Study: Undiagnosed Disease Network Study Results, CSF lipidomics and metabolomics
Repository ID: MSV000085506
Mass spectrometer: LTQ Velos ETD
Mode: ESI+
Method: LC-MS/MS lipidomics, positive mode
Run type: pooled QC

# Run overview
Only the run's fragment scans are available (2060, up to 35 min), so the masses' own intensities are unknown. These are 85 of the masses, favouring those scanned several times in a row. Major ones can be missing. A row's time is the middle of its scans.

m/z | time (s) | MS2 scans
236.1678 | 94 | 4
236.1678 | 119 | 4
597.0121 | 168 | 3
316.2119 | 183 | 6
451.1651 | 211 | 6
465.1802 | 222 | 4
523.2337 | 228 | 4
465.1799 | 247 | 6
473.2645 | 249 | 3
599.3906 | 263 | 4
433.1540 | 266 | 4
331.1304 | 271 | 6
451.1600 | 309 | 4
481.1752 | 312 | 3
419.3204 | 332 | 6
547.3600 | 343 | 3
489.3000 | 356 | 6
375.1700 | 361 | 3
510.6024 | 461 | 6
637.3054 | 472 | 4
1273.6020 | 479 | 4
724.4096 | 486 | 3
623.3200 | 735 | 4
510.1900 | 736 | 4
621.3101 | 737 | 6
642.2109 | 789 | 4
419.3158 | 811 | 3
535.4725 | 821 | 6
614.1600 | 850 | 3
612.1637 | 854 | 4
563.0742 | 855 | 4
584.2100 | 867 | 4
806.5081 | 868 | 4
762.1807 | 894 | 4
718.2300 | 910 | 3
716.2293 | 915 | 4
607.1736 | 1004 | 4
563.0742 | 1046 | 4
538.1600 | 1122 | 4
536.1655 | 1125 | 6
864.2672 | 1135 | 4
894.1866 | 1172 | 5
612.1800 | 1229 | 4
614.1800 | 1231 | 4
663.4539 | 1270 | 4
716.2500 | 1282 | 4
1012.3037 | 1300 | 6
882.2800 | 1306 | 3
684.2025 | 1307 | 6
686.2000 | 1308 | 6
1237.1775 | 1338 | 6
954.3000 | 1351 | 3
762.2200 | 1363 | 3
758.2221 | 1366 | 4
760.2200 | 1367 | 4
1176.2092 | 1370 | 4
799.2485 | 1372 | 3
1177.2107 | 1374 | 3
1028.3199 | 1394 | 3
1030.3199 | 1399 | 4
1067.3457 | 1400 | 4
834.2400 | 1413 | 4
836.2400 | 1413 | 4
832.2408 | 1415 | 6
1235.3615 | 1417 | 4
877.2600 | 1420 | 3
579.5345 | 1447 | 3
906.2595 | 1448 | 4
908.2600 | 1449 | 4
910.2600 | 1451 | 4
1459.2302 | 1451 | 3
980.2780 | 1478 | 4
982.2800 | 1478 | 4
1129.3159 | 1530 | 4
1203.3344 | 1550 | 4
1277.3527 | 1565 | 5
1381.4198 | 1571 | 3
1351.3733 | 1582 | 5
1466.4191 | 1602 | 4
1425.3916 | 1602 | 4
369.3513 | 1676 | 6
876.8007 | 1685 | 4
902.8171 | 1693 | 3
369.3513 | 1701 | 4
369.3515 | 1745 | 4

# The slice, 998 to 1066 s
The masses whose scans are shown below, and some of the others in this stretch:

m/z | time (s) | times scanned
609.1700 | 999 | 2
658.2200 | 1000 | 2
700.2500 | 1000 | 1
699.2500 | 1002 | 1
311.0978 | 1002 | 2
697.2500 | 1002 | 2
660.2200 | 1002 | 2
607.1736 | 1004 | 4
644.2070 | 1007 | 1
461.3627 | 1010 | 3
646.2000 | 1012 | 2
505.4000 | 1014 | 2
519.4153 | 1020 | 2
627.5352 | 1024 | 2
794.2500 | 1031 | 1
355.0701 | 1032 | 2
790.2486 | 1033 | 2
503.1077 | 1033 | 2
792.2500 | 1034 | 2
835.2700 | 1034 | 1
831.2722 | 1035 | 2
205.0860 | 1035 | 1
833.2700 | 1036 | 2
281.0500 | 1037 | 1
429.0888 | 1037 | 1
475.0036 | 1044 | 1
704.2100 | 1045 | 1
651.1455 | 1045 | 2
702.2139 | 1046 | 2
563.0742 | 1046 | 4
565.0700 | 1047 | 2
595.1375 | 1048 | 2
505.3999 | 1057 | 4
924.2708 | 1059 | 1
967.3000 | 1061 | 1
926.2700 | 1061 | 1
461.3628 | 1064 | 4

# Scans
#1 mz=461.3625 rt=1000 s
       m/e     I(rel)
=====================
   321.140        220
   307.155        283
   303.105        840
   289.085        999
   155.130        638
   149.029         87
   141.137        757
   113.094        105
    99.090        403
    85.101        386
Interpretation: Composition C29H49O4+; not identified further. This scan alone may not settle the call. Much of the strong signal is not assigned to this ion.

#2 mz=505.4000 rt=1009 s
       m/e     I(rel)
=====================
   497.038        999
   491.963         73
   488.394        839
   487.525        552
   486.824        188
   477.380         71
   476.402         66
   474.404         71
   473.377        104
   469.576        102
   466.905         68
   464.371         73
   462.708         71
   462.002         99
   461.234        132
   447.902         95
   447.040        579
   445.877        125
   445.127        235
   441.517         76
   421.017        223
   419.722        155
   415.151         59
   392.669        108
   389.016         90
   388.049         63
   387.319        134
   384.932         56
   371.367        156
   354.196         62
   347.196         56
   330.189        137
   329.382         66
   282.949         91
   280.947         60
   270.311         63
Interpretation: Ion formula probably C30H53N2O4+. This scan alone may not settle the call. Much of the strong signal is not assigned to this ion.

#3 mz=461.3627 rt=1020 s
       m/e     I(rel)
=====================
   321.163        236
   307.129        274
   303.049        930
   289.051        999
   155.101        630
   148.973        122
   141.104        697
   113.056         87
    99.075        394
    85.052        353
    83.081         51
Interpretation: Ion formula probably C29H49O4+. This scan alone may not settle the call. Much of the strong signal is not assigned to this ion.

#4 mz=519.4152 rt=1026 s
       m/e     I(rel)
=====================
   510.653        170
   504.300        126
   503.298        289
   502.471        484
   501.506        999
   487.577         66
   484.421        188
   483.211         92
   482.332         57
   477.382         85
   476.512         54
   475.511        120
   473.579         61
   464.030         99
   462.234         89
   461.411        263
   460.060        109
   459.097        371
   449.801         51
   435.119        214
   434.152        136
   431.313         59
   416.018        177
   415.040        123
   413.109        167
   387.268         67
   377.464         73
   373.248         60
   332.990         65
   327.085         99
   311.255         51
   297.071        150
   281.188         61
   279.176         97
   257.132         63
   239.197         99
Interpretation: Ion formula probably C31H55N2O4+. This scan alone may not settle the call.

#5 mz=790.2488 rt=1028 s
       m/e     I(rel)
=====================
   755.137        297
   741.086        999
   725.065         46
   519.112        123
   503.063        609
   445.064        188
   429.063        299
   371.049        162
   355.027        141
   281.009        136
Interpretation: Reads as siloxane background ion. This scan alone may not settle the call.

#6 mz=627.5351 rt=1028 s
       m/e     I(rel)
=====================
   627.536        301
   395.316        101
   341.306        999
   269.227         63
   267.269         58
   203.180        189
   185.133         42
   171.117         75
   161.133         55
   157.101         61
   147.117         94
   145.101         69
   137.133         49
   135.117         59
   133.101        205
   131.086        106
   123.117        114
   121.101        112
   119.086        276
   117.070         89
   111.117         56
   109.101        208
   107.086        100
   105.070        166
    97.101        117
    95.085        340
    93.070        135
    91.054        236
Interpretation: Ion formula probably C41H71O4+.
Peaks:
- 627.536 = C41H71O4+ (precursor)
- 395.316 = C24H43O4+
- 341.306 = C21H41O3+
- 269.227 = C20H29+
- 267.269 = C18H35O+
- 203.180 = C15H23+
- 185.133 = C14H17+
- 171.117 = C13H15+
- 161.133 = C12H17+
- 157.101 = C12H13+
- 147.117 = C11H15+
- 145.101 = C11H13+
- 137.133 = C10H17+
- 135.117 = C10H15+
- 133.101 = C10H13+
- 131.086 = C10H11+
- 123.117 = C9H15+
- 121.101 = C9H13+
- 119.086 = C9H11+
- 117.070 = C9H9+
- 111.117 = C8H15+
- 109.101 = C8H13+
- 107.086 = C8H11+
- 105.070 = C8H9+
- 97.101 = C7H13+
- 95.085 = C7H11+
- 93.070 = C7H9+
- 91.054 = C7H7+

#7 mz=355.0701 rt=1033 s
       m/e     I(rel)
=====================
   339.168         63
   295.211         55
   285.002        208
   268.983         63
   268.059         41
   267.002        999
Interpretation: Reads as siloxane background ion. This scan alone may not settle the call.

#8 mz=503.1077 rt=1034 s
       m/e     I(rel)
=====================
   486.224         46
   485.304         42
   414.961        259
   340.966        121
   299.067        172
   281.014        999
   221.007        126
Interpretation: Reads as siloxane background ion. This scan alone may not settle the call.

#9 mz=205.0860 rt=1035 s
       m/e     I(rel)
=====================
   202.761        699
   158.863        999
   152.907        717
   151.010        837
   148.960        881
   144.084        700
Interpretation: Ion formula probably C12H13O3+. This scan alone may not settle the call.

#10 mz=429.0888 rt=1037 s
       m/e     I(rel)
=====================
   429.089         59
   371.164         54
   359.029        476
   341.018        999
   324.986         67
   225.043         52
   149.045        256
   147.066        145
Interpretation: Reads as siloxane background ion.

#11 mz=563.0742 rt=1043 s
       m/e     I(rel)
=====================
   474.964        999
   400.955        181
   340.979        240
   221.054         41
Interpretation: Reads as inorganic or metal-containing ion.

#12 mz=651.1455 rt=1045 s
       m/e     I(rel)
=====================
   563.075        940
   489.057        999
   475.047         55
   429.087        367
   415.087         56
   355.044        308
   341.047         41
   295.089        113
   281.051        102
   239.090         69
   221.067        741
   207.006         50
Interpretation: Reads as siloxane background ion. This scan alone may not settle the call.

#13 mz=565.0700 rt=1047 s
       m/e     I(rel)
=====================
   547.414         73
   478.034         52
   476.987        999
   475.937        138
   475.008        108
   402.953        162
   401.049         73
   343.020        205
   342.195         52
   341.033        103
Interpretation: Reads as siloxane background ion. This scan alone may not settle the call.

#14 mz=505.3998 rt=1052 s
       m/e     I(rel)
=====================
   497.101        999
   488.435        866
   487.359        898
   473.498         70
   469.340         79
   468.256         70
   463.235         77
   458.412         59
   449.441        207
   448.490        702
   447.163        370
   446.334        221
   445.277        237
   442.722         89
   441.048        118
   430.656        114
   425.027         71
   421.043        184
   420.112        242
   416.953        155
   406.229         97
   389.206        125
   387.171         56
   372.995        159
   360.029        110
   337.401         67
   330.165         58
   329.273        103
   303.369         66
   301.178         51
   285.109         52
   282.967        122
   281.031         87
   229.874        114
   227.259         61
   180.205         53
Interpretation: Ion formula probably C30H53N2O4+. This scan alone may not settle the call. Much of the strong signal is not assigned to this ion.

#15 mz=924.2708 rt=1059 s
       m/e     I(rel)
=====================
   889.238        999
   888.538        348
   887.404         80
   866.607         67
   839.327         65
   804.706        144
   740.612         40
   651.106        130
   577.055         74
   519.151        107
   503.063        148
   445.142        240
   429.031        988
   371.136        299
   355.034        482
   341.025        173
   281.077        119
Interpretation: Reads as siloxane background ion. This scan alone may not settle the call.

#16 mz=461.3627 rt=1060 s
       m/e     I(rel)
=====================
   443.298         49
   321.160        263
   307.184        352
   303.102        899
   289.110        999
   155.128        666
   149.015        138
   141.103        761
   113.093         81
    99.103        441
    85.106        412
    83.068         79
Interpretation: Composition C29H49O4+; not identified further. This scan alone may not settle the call. Much of the strong signal is not assigned to this ion.

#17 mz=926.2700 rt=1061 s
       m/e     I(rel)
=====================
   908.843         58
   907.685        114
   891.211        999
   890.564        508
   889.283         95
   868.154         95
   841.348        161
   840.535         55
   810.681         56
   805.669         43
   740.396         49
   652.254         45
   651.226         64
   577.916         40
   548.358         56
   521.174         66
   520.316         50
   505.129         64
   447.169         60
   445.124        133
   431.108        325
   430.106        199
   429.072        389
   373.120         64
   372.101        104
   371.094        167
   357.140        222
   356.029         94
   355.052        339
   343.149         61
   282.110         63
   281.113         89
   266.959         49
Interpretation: Reads as siloxane background ion. This scan alone may not settle the call.

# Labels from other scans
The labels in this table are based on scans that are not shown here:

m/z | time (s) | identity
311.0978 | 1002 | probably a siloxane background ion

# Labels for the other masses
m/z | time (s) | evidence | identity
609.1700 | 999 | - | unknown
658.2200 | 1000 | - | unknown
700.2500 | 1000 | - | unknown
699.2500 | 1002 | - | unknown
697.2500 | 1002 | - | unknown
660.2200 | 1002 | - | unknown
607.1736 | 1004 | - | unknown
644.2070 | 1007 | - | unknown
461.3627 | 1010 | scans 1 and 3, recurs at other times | probably C29H49O4+ (the spectrum may be mixed) (perhaps background, or a peak's tail)
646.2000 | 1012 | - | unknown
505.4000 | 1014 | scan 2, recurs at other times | tentatively C30H53N2O4+ (the spectrum may be mixed) (perhaps background, or a peak's tail)
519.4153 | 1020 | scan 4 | tentatively C31H55N2O4+
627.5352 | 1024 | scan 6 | tentatively C41H71O4+
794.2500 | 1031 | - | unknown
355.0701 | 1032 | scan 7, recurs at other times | probably a siloxane background ion (perhaps background, or a peak's tail)
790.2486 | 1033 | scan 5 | probably a siloxane background ion
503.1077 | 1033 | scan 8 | probably a siloxane background ion
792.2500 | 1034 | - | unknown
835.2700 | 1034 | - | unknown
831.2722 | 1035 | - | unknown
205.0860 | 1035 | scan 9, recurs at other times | tentatively C12H13O3+ (perhaps background, or a peak's tail)
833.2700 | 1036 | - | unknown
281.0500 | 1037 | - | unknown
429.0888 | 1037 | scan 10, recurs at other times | probably a siloxane background ion (perhaps background, or a peak's tail)
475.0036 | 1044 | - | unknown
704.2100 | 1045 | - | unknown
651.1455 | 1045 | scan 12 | probably a siloxane background ion
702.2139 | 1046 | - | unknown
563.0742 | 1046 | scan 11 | probably an inorganic or metal-containing ion
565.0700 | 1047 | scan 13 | probably a siloxane background ion
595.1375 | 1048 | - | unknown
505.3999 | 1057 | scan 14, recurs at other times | tentatively C30H53N2O4+ (the spectrum may be mixed) (perhaps background, or a peak's tail)
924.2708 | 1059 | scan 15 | probably a siloxane background ion
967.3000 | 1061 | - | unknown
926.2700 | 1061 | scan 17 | probably a siloxane background ion
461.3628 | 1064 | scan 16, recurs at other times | probably C29H49O4+ (the spectrum may be mixed) (perhaps background, or a peak's tail)